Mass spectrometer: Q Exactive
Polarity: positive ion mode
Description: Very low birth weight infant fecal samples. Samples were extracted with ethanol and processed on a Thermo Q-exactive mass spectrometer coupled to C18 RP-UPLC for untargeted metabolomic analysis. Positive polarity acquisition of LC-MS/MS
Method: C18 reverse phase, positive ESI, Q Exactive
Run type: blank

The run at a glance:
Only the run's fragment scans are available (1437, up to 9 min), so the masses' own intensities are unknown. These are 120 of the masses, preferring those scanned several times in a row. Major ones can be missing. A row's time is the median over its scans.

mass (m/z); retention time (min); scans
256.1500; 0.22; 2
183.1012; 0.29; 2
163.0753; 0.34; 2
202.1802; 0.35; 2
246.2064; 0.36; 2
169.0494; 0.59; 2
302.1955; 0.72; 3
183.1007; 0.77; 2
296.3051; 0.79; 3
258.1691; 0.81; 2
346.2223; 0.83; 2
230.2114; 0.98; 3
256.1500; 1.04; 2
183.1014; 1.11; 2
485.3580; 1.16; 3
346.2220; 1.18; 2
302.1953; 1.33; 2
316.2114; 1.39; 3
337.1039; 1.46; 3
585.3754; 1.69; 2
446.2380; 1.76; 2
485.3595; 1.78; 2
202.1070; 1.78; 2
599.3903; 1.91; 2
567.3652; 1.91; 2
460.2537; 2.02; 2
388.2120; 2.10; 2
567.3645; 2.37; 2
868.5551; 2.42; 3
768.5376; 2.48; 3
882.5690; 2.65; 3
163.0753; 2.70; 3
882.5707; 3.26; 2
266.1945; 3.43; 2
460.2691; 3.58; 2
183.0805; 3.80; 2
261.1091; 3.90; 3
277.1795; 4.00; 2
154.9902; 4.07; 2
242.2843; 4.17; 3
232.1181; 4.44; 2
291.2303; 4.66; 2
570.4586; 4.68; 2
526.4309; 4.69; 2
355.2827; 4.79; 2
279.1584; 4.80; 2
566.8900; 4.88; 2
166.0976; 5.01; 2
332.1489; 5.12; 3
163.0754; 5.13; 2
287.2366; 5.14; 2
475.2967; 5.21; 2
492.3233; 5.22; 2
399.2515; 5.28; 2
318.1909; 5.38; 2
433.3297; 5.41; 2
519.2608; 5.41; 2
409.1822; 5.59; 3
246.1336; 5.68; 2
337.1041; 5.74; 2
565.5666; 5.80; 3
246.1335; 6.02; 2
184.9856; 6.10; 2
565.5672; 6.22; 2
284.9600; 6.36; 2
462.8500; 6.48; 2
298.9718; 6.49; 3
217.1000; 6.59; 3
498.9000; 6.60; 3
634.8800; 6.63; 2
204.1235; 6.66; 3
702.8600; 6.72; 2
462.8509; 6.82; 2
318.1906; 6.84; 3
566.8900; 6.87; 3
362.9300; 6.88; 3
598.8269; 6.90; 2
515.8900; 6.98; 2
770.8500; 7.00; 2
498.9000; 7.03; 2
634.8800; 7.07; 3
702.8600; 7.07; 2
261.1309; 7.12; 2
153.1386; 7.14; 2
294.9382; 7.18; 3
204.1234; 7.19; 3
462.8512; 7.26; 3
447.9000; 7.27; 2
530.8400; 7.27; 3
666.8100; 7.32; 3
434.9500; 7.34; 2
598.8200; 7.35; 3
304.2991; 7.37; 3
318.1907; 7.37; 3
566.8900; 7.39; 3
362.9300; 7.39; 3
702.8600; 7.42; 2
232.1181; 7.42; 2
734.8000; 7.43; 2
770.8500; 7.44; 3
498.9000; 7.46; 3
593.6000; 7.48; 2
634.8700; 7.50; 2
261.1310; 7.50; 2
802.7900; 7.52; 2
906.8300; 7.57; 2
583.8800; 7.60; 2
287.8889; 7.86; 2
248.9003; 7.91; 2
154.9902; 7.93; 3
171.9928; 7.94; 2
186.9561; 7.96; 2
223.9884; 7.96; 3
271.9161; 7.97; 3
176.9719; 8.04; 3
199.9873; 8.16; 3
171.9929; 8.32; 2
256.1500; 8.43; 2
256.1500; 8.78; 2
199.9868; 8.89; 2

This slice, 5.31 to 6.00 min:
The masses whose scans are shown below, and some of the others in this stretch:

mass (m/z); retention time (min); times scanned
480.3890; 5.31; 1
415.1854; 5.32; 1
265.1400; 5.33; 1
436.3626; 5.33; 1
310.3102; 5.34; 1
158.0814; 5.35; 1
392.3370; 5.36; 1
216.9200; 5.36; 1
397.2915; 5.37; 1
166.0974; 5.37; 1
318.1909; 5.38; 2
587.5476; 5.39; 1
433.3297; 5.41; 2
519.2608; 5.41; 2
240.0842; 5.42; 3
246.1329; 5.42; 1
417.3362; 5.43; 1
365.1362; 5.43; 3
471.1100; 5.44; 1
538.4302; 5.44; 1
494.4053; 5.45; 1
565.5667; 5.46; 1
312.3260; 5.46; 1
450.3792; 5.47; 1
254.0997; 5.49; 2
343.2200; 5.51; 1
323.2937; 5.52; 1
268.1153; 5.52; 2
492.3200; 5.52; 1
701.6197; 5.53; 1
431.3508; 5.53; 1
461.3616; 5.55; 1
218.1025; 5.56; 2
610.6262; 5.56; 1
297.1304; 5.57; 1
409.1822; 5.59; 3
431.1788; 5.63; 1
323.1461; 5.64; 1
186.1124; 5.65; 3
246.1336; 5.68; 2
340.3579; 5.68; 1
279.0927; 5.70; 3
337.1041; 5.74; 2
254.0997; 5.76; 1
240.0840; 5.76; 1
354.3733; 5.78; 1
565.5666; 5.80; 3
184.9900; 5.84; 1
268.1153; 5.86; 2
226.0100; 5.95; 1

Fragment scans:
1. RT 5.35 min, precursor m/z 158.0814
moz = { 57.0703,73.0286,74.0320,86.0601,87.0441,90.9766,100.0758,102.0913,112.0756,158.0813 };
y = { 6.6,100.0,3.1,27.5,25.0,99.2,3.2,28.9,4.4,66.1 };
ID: Best ion formula, uncertain: C7H12NO3+. Estimated probability 0.81.
Peak formulas, by exact mass:
  57.0703 C4H9+
  73.0286 C3H5O2+ (C4H7NO lost)
  86.0601 C4H8NO+ (C3H4O2 lost)
  87.0441 C4H7O2+ (C3H5NO lost)
  102.0913 C5H12NO+ (C2O2 lost)
  112.0756 C6H10NO+ (CH2O2 lost)
  158.0813 precursor

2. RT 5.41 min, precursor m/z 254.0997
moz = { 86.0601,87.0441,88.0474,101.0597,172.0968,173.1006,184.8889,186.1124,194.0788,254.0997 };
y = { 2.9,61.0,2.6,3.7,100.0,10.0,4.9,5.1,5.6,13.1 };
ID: [M+Na]+ of C10H17NO5; best candidate, uncertain: 2-[acetyl(2-acetyloxyethyl)amino]ethyl acetate, CC(=O)OCCN(CCOC(C)=O)C(C)=O. Estimated probability 0.65. Class: Carboxylic acids and derivatives.
Peak formulas, by exact mass:
  87.0441 C4H7O2+
  172.0968 C8H14NO3+ (C2H3NaO2 lost)
  186.1124 C9H16NO3+ (CHNaO2 lost)
  194.0788 C8H13NNaO3+ (C2H4O2 lost)
  254.0997 precursor
Chance of each structure for C10H17NO5 [M+Na]+:
  2-[acetyl(2-acetyloxyethyl)amino]ethyl acetate, CC(=O)OCCN(CCOC(C)=O)C(C)=O 65%
  none of these 35%

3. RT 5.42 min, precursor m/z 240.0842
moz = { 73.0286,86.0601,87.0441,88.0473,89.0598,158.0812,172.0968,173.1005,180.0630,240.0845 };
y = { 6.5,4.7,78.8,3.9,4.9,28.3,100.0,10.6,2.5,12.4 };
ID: Likely formula C9H15NO5 ([M+Na]+, ion C9H15NNaO5+). This ion alone may not settle the call. Estimated probability 0.76.
Peak formulas, by exact mass:
  73.0286 C3H5O2+
  86.0601 C4H8NO+
  87.0441 C4H7O2+
  89.0598 C4H9O2+
  158.0812 C7H12NO3+ (C2H3NaO2 lost)
  172.0968 C8H14NO3+ (CHNaO2 lost)
  240.0845 precursor

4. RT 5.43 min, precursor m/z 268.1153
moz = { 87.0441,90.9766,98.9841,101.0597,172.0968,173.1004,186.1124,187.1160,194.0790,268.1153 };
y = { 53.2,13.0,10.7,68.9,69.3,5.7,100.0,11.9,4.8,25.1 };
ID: Likely formula C11H19NO5 ([M+Na]+, ion C11H19NNaO5+). Estimated probability 0.85. Class: Carboxylic acids and derivatives. This ion alone may not settle the call.
Peak formulas, by exact mass:
  87.0441 C4H7O2+
  101.0597 C5H9O2+
  172.0968 C8H14NO3+ (C3H5NaO2 lost)
  186.1124 C9H16NO3+ (C2H3NaO2 lost)
  194.0790 C8H13NNaO3+ (C3H6O2 lost)
  268.1153 precursor

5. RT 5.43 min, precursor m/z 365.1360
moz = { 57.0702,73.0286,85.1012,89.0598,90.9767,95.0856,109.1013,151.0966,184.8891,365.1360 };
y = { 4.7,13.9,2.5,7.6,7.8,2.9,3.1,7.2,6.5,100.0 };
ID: Best ion formula, uncertain: C20H22NaO5+. This ion alone may not settle the call. Estimated probability 0.56.
Peak formulas, by exact mass:
  57.0702 C4H9+
  73.0286 C3H5O2+
  85.1012 C6H13+
  95.0856 C7H11+
  109.1013 C8H13+
  151.0966 C6H15O4+
  365.1360 precursor

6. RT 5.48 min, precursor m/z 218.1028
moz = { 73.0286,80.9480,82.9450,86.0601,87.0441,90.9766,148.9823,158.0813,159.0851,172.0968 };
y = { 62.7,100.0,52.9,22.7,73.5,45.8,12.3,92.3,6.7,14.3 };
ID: Likely formula C9H15NO5 ([M+H]+, ion C9H16NO5+). Estimated probability 0.82.
Peak formulas, by exact mass:
  73.0286 C3H5O2+
  86.0601 C4H8NO+
  87.0441 C4H7O2+
  158.0813 C7H12NO3+ (C2H4O2 lost)
  172.0968 C8H14NO3+ (CH2O2 lost)
Chance of each structure for C9H15NO5 [M+H]+:
  2-[2-acetyloxyethyl(formyl)amino]ethyl acetate, CC(=O)OCCN(C=O)CCOC(C)=O 11%
  none of these 89%

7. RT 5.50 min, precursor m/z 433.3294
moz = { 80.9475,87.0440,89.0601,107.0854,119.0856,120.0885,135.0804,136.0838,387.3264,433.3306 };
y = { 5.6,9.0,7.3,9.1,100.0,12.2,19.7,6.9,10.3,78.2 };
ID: Best ion formula, uncertain: C27H45O4+. A better scan would help confirm this. Estimated probability 0.76.
Peak formulas, by exact mass:
  87.0440 C4H7O2+
  107.0854 C8H11+
  119.0856 C9H11+
  135.0804 C9H11O+
  387.3264 C26H43O2+ (CH2O2 lost)
  433.3306 precursor

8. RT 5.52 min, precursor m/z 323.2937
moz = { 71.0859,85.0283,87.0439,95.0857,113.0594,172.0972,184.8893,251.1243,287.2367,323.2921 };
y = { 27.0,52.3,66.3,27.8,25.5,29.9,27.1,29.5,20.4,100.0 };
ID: Best ion formula, uncertain: C21H39O2+. This spectrum alone may not be enough to confirm it. Estimated probability 0.62.
Peak formulas, by exact mass:
  71.0859 C5H11+
  85.0283 C4H5O2+
  87.0439 C4H7O2+
  95.0857 C7H11+
  113.0594 C6H9O2+
  323.2921 precursor

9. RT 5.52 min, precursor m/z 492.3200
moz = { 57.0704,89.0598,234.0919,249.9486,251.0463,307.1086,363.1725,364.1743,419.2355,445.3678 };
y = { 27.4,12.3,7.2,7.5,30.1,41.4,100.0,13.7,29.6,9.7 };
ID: [M+NH4]+ of C28H43O4P; best candidate, uncertain: bis(2,4-ditert-butylphenyl) hydrogen phosphate, CC(C)(C)c1ccc(OP(=O)(O)Oc2ccc(C(C)(C)C)cc2C(C)(C)C)c(C(C)(C)C)c1. Estimated probability 0.62. Class: Organic phosphoric acids and derivatives.
Peak formulas, by exact mass:
  57.0704 C4H9+
  234.0919 C16H12NO+
  307.1086 C16H20O4P+
  363.1725 C20H28O4P+
  419.2355 C24H36O4P+ (C4H11N lost)
Chance of each structure for C28H43O4P [M+NH4]+:
  bis(2,4-ditert-butylphenyl) hydrogen phosphate, CC(C)(C)c1ccc(OP(=O)(O)Oc2ccc(C(C)(C)C)cc2C(C)(C)C)c(C(C)(C)C)c1 62%
  bis(2,6-ditert-butylphenyl) hydrogen phosphate, CC(C)(C)c1cccc(C(C)(C)C)c1OP(=O)(O)Oc1c(C(C)(C)C)cccc1C(C)(C)C 4%
  bis(3,5-ditert-butylphenyl) hydrogen phosphate, CC(C)(C)c1cc(OP(=O)(O)Oc2cc(C(C)(C)C)cc(C(C)(C)C)c2)cc(C(C)(C)C)c1 3%
  none of these 31%

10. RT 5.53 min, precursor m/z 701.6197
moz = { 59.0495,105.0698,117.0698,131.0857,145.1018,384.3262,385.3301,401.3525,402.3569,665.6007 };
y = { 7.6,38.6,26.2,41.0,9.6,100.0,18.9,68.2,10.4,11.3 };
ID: Best ion formula, uncertain: C44H81N2O4+. Estimated probability 0.64.
Peak formulas, by exact mass:
  59.0495 C3H7O+
  105.0698 C8H9+
  117.0698 C9H9+
  131.0857 C10H11+
  145.1018 C11H13+
  384.3262 C26H42NO+
  401.3525 C26H45N2O+
  665.6007 C44H77N2O2+ (2 H2O lost)
Chance of each structure for C44H80N2O4 [M+H]+:
  CCCCCCC(O)CCCCCCCCCCC(=O)NCc1cccc(CNC(=O)CCCCCCCCCCC(O)CCCCCC)c1 32%
  CCCCCCC(O)CCCCCCCCCCC(=O)NCc1ccc(CNC(=O)CCCCCCCCCCC(O)CCCCCC)cc1 8%
  CCC(O)CCCCCCCCCCCCCCC(=O)NCc1cccc(CNC(=O)CCCCCCCCCCCCCCC(O)CC)c1 3%
  CCCC(O)CCCCCCCCCCCCCC(=O)NCc1cccc(CNC(=O)CCCCCCCCCCCCCC(O)CCC)c1 3%
  none of these 54%

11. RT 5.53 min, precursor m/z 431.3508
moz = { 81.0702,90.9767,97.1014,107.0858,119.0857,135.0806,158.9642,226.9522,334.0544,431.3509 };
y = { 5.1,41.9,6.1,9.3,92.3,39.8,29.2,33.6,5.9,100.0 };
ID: Best ion formula, uncertain: C28H47O3+. Estimated probability 0.50.
Peak formulas, by exact mass:
  81.0702 C6H9+
  97.1014 C7H13+
  107.0858 C8H11+
  119.0857 C9H11+
  135.0806 C9H11O+
  431.3509 precursor

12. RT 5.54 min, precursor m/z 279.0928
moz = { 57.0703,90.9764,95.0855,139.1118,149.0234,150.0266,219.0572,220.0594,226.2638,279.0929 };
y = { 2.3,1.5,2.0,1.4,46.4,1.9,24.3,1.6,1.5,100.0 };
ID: Best ion formula, uncertain: C18H16OP+.

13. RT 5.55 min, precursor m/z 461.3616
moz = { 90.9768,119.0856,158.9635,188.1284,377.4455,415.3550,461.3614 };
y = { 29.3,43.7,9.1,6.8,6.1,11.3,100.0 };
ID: Best ion formula, uncertain: C29H49O4+. A better scan would help confirm this. Estimated probability 0.72.
Peak formulas, by exact mass:
  119.0856 C9H11+
  415.3550 C28H47O2+ (CH2O2 lost)
  461.3614 precursor

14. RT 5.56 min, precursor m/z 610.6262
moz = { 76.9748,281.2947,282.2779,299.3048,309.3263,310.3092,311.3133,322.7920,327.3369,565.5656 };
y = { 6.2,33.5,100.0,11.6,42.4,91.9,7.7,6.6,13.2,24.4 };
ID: Losses from the precursor: C2H7N to 565.5656. Candidate ion formulas, none certain: C38H80N3O2+, score 0.55. If right, neutral C38H79N3O2, [M+H]+. Under C38H80N3O2+: assigned ions: 565.5656 C36H73N2O2+, 327.3369 C20H43N2O+, 310.3092 C20H40NO+, 309.3263 C20H41N2+, 299.3048 C18H39N2O+, 282.2779 C18H36NO+, 281.2947 C18H37N2+. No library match.

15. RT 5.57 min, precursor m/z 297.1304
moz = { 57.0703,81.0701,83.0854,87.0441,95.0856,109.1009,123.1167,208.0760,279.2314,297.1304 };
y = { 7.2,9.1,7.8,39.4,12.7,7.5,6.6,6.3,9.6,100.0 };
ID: Best ion formula, uncertain: C13H22NaO6+. This spectrum alone may not be enough to confirm it. Estimated probability 0.60.
Peak formulas, by exact mass:
  57.0703 C4H9+
  81.0701 C6H9+
  83.0854 C6H11+
  87.0441 C4H7O2+
  95.0856 C7H11+
  109.1009 C8H13+
  123.1167 C9H15+
  297.1304 precursor

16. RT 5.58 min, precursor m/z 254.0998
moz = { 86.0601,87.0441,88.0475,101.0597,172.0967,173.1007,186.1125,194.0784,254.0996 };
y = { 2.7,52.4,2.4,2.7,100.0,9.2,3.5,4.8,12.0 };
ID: [M+Na]+ of C10H17NO5; best candidate, uncertain: 2-[acetyl(2-acetyloxyethyl)amino]ethyl acetate, CC(=O)OCCN(CCOC(C)=O)C(C)=O. Estimated probability 0.65. Class: Carboxylic acids and derivatives.
Peak formulas, by exact mass:
  87.0441 C4H7O2+
  172.0967 C8H14NO3+ (C2H3NaO2 lost)
  194.0784 C8H13NNaO3+ (C2H4O2 lost)
  254.0996 precursor
Chance of each structure for C10H17NO5 [M+Na]+:
  2-[acetyl(2-acetyloxyethyl)amino]ethyl acetate, CC(=O)OCCN(CCOC(C)=O)C(C)=O 65%
  none of these 35%

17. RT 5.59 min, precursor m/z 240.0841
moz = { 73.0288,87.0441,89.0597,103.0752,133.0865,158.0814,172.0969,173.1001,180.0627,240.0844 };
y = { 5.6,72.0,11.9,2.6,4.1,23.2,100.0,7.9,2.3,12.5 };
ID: Likely formula C9H15NO5 ([M+Na]+, ion C9H15NNaO5+). This ion alone may not settle the call. Estimated probability 0.76.
Peak formulas, by exact mass:
  73.0288 C3H5O2+
  87.0441 C4H7O2+
  89.0597 C4H9O2+
  133.0865 C6H13O3+
  158.0814 C7H12NO3+ (C2H3NaO2 lost)
  172.0969 C8H14NO3+ (CHNaO2 lost)
  240.0844 precursor

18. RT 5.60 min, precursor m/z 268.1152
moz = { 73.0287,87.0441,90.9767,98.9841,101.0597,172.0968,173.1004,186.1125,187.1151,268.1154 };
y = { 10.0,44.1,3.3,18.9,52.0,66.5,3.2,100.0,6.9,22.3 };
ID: Likely formula C11H19NO5 ([M+Na]+, ion C11H19NNaO5+). Estimated probability 0.85. Class: Carboxylic acids and derivatives. This ion alone may not settle the call.
Peak formulas, by exact mass:
  73.0287 C3H5O2+
  87.0441 C4H7O2+
  101.0597 C5H9O2+
  172.0968 C8H14NO3+ (C3H5NaO2 lost)
  186.1125 C9H16NO3+ (C2H3NaO2 lost)
  268.1154 precursor

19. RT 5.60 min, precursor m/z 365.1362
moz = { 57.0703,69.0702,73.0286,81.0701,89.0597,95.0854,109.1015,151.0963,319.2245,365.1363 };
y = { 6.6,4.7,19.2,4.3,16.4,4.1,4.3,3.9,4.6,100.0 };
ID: [M+Na]+ of C20H22O5; best candidate, uncertain: Di(propylene glycol) dibenzoate, CC(COCC(C)OC(=O)c1ccccc1)OC(=O)c1ccccc1. This ion alone may not settle the call. Estimated probability 0.52.
Peak formulas, by exact mass:
  57.0703 C4H9+
  69.0702 C5H9+
  73.0286 C3H5O2+
  81.0701 C6H9+
  95.0854 C7H11+
  109.1015 C8H13+
  151.0963 C6H15O4+
  365.1363 precursor

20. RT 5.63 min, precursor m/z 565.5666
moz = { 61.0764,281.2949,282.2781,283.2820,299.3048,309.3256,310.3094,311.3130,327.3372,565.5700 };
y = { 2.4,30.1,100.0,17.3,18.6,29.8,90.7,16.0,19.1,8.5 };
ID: [M+H]+ of C36H72N2O2; probably N-[2-(hexadecanoylamino)ethyl]octadecanamide, CCCCCCCCCCCCCCCCCC(=O)NCCNC(=O)CCCCCCCCCCCCCCC or a near isomer. Estimated probability 0.73. Class: Fatty Acyls.
Peak formulas, by exact mass:
  281.2949 C18H37N2+
  282.2781 C18H36NO+
  299.3048 C18H39N2O+
  309.3256 C20H41N2+
  310.3094 C20H40NO+
  327.3372 C20H43N2O+
  565.5700 precursor

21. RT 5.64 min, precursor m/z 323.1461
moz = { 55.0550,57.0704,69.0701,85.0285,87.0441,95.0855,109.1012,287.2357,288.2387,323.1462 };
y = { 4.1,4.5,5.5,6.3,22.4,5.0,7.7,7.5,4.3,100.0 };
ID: Best ion formula, uncertain: C15H24NaO6+. A better scan would help confirm this. Estimated probability 0.70.
Peak formulas, by exact mass:
  55.0550 C4H7+
  57.0704 C4H9+
  69.0701 C5H9+
  85.0285 C4H5O2+
  87.0441 C4H7O2+
  95.0855 C7H11+
  109.1012 C8H13+
  323.1462 precursor

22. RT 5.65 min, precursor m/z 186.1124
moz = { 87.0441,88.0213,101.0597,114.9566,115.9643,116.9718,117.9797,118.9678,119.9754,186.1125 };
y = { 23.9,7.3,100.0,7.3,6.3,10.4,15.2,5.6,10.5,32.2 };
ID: Best ion formula, uncertain: C9H16NO3+. Estimated probability 0.63.
Peak formulas, by exact mass:
  87.0441 C4H7O2+ (C5H9NO lost)
  101.0597 C5H9O2+ (C4H7NO lost)
  186.1125 precursor

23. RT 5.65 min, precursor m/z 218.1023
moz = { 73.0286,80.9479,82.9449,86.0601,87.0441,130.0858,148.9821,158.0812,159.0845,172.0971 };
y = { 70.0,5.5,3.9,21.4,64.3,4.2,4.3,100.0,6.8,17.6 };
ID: Likely formula C9H15NO5 ([M+H]+, ion C9H16NO5+). Estimated probability 0.82.
Peak formulas, by exact mass:
  73.0286 C3H5O2+
  86.0601 C4H8NO+
  87.0441 C4H7O2+
  130.0858 C6H12NO2+ (C3H4O3 lost)
  158.0812 C7H12NO3+ (C2H4O2 lost)
  172.0971 C8H14NO3+ (CH2O2 lost)
Chance of each structure for C9H15NO5 [M+H]+:
  2-[2-acetyloxyethyl(formyl)amino]ethyl acetate, CC(=O)OCCN(C=O)CCOC(C)=O 11%
  none of these 89%

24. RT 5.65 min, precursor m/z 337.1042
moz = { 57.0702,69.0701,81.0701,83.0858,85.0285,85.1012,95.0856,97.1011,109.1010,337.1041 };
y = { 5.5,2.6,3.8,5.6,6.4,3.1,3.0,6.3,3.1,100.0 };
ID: Best ion formula, uncertain: C18H18NaO5+. Estimated probability 0.53.
Peak formulas, by exact mass:
  57.0702 C4H9+
  69.0701 C5H9+
  81.0701 C6H9+
  83.0858 C6H11+
  85.0285 C4H5O2+
  85.1012 C6H13+
  95.0856 C7H11+
  97.1011 C7H13+
  109.1010 C8H13+
  337.1041 precursor

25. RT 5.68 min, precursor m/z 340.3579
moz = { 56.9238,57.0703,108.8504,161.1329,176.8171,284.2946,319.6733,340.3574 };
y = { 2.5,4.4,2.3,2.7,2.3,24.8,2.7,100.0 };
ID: Best ion formula, uncertain: C22H46NO+. Estimated probability 0.84.
Peak formulas, by exact mass:
  57.0703 C4H9+
  284.2946 C18H38NO+ (C4H8 lost)
  340.3574 precursor

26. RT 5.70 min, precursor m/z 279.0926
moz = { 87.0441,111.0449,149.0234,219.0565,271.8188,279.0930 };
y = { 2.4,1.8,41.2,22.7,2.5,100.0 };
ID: The ion is C18H16OP+.

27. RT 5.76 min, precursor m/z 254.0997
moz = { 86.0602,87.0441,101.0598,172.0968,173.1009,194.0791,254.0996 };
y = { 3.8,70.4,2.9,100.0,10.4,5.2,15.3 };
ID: [M+Na]+ of C10H17NO5; best candidate, uncertain: 2-[acetyl(2-acetyloxyethyl)amino]ethyl acetate, CC(=O)OCCN(CCOC(C)=O)C(C)=O. Estimated probability 0.65. Class: Carboxylic acids and derivatives.
Peak formulas, by exact mass:
  87.0441 C4H7O2+
  172.0968 C8H14NO3+ (C2H3NaO2 lost)
  194.0791 C8H13NNaO3+ (C2H4O2 lost)
  254.0996 precursor
Chance of each structure for C10H17NO5 [M+Na]+:
  2-[acetyl(2-acetyloxyethyl)amino]ethyl acetate, CC(=O)OCCN(CCOC(C)=O)C(C)=O 65%
  none of these 35%

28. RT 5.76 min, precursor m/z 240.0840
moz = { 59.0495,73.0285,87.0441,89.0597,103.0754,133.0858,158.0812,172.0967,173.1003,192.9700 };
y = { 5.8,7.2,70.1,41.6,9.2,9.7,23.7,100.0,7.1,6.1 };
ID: Likely formula C9H15NO5 ([M+Na]+, ion C9H15NNaO5+). This ion alone may not settle the call. Estimated probability 0.76.
Peak formulas, by exact mass:
  59.0495 C3H7O+
  73.0285 C3H5O2+
  87.0441 C4H7O2+
  89.0597 C4H9O2+
  103.0754 C5H11O2+
  133.0858 C6H13O3+
  158.0812 C7H12NO3+ (C2H3NaO2 lost)
  172.0967 C8H14NO3+ (CHNaO2 lost)

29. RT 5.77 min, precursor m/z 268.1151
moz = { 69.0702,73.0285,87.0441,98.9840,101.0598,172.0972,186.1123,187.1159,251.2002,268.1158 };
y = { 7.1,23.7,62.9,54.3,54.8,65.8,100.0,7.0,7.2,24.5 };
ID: Likely formula C11H19NO5 ([M+Na]+, ion C11H19NNaO5+). Estimated probability 0.85. Class: Carboxylic acids and derivatives. This ion alone may not settle the call.
Peak formulas, by exact mass:
  69.0702 C5H9+
  73.0285 C3H5O2+
  87.0441 C4H7O2+
  101.0598 C5H9O2+
  172.0972 C8H14NO3+ (C3H5NaO2 lost)
  186.1123 C9H16NO3+ (C2H3NaO2 lost)
  268.1158 precursor

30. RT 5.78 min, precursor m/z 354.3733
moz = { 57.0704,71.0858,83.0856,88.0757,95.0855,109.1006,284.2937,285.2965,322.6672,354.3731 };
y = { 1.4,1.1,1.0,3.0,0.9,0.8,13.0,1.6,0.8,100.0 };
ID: Likely formula C23H47NO ([M+H]+, ion C23H48NO+). Estimated probability 0.92. Class: Fatty Acyls.
Peak formulas, by exact mass:
  57.0704 C4H9+
  71.0858 C5H11+
  83.0856 C6H11+
  88.0757 C4H10NO+
  95.0855 C7H11+
  109.1006 C8H13+
  284.2937 C18H38NO+ (C5H10 lost)
  354.3731 precursor

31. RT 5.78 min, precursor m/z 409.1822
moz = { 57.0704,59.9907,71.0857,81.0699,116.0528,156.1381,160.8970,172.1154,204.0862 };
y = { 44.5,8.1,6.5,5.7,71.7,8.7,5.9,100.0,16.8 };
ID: Best ion formula, uncertain: C16H34KO9+. This ion alone may not settle the call. Much of the strong signal is not assigned to this ion.

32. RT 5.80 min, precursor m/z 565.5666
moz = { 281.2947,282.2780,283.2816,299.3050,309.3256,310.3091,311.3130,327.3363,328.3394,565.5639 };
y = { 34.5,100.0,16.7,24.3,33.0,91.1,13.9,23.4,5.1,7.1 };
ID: [M+H]+ of C36H72N2O2; probably N-[2-(hexadecanoylamino)ethyl]octadecanamide, CCCCCCCCCCCCCCCCCC(=O)NCCNC(=O)CCCCCCCCCCCCCCC or a near isomer. Estimated probability 0.73. Class: Fatty Acyls.
Peak formulas, by exact mass:
  281.2947 C18H37N2+
  282.2780 C18H36NO+
  299.3050 C18H39N2O+
  309.3256 C20H41N2+
  310.3091 C20H40NO+
  327.3363 C20H43N2O+
  565.5639 precursor

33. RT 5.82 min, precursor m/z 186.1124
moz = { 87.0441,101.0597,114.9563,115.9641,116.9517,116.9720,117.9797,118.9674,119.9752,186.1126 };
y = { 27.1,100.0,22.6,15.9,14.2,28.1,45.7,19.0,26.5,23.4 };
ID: Best ion formula, uncertain: C9H16NO3+. Much of the strong signal is not assigned to this ion.

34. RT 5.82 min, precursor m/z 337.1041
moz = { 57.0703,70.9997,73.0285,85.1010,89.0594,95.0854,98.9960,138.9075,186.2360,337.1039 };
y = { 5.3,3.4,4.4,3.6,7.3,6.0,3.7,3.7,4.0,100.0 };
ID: Best ion formula, uncertain: C18H18NaO5+. A better scan would help confirm this. Estimated probability 0.78.
Peak formulas, by exact mass:
  57.0703 C4H9+
  73.0285 C3H5O2+
  85.1010 C6H13+
  95.0854 C7H11+
  337.1039 precursor

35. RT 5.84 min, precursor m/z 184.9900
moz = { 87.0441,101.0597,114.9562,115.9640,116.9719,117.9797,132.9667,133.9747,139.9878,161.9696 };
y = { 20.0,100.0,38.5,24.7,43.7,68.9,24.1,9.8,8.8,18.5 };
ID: Reads as inorganic or metal-containing ion. Estimated probability 0.80.

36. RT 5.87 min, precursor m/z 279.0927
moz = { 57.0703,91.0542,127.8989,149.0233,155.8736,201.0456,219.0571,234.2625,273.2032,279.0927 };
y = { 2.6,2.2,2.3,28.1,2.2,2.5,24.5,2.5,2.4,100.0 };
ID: The ion is C18H16OP+.

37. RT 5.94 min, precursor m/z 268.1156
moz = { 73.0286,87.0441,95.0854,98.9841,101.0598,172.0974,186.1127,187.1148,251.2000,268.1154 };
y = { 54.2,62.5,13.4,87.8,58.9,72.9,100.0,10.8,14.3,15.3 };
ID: Likely formula C11H19NO5 ([M+Na]+, ion C11H19NNaO5+). Estimated probability 0.85. Class: Carboxylic acids and derivatives. This ion alone may not settle the call.
Peak formulas, by exact mass:
  73.0286 C3H5O2+
  87.0441 C4H7O2+
  95.0854 C7H11+
  101.0598 C5H9O2+
  172.0974 C8H14NO3+ (C3H5NaO2 lost)
  186.1127 C9H16NO3+ (C2H3NaO2 lost)
  268.1154 precursor

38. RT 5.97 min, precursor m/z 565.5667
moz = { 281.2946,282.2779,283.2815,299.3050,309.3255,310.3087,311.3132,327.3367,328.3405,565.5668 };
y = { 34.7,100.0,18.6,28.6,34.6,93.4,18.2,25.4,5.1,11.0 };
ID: [M+H]+ of C36H72N2O2; probably N-[2-(hexadecanoylamino)ethyl]octadecanamide, CCCCCCCCCCCCCCCCCC(=O)NCCNC(=O)CCCCCCCCCCCCCCC or a near isomer. Estimated probability 0.73. Class: Fatty Acyls.
Peak formulas, by exact mass:
  281.2946 C18H37N2+
  282.2779 C18H36NO+
  299.3050 C18H39N2O+
  309.3255 C20H41N2+
  310.3087 C20H40NO+
  327.3367 C20H43N2O+
  565.5668 precursor

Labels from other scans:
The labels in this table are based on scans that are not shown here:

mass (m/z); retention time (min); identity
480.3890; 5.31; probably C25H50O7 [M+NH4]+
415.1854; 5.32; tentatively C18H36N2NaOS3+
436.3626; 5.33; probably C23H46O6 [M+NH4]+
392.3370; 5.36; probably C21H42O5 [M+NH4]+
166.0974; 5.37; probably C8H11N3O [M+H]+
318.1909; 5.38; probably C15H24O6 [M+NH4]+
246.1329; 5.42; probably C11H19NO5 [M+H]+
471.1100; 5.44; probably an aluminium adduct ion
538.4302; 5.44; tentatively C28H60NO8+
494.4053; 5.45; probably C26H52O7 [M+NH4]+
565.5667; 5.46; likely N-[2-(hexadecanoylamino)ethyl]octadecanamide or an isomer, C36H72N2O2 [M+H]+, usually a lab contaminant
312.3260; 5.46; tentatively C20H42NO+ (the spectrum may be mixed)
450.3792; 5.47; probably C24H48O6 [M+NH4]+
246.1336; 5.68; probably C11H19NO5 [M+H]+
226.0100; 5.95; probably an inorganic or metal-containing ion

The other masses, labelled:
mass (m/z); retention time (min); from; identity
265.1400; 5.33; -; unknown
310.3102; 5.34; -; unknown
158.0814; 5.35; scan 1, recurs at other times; tentatively C7H12NO3+ (perhaps background, or a peak's tail)
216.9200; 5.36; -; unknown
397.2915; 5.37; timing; probably [M+Na]+ of the molecule that gives 392.3370 (C21H42O5)
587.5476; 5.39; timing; probably [M+Na]+ of the molecule that gives 565.5667 (likely N-[2-(hexadecanoylamino)ethyl]octadecanamide or an isomer), usually a lab contaminant
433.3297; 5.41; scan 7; tentatively C27H45O4+
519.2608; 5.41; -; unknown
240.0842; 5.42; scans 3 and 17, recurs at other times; probably C9H15NO5 [M+Na]+ (perhaps background, or a peak's tail)
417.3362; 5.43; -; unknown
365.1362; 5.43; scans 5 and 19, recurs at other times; tentatively Di(propylene glycol) dibenzoate, C20H22O5 [M+Na]+, usually a lab contaminant (perhaps background, or a peak's tail)
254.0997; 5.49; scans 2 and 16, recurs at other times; tentatively 2-[acetyl(2-acetyloxyethyl)amino]ethyl acetate, C10H17NO5 [M+Na]+, usually a lab contaminant (perhaps background, or a peak's tail)
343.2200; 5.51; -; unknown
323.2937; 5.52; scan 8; tentatively C21H39O2+
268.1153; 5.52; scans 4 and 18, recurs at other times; probably C11H19NO5 [M+Na]+ (perhaps background, or a peak's tail)
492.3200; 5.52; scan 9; tentatively bis(2,4-ditert-butylphenyl) hydrogen phosphate, C28H43O4P [M+NH4]+, usually a lab contaminant
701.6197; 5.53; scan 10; tentatively C44H81N2O4+
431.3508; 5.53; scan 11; tentatively C28H47O3+
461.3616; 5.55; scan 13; tentatively C29H49O4+
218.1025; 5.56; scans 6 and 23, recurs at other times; probably C9H15NO5 [M+H]+ (perhaps background, or a peak's tail)
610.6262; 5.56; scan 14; unknown
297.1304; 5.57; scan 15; tentatively C13H22NaO6+
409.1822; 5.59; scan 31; tentatively C16H34KO9+ (the spectrum may be mixed)
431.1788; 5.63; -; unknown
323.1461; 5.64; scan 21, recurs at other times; tentatively C15H24NaO6+ (perhaps background, or a peak's tail)
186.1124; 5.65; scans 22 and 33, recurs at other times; tentatively C9H16NO3+ (perhaps background, or a peak's tail)
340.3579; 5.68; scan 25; tentatively C22H46NO+
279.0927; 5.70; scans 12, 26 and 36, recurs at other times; tentatively C18H16OP+ (perhaps background, or a peak's tail)
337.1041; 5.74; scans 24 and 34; tentatively C18H18NaO5+
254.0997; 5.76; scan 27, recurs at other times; tentatively 2-[acetyl(2-acetyloxyethyl)amino]ethyl acetate, C10H17NO5 [M+Na]+, usually a lab contaminant (perhaps background, or a peak's tail)
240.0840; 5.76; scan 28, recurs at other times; probably C9H15NO5 [M+Na]+ (perhaps background, or a peak's tail)
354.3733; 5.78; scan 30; probably C23H47NO [M+H]+
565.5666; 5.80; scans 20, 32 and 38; likely N-[2-(hexadecanoylamino)ethyl]octadecanamide or an isomer, C36H72N2O2 [M+H]+, usually a lab contaminant
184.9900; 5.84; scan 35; probably an inorganic or metal-containing ion
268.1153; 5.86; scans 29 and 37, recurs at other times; probably C11H19NO5 [M+Na]+ (perhaps background, or a peak's tail)

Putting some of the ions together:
- At 5.36 min, 2 masses probably come from one molecule, C21H42O5: 392.3370 [M+NH4]+ and 397.2915 [M+Na]+.
- At 5.46 min, 2 masses probably come from one molecule, likely N-[2-(hexadecanoylamino)ethyl]octadecanamide or an isomer (C36H72N2O2), usually a lab contaminant: 565.5667 [M+H]+ and 587.5476 [M+Na]+.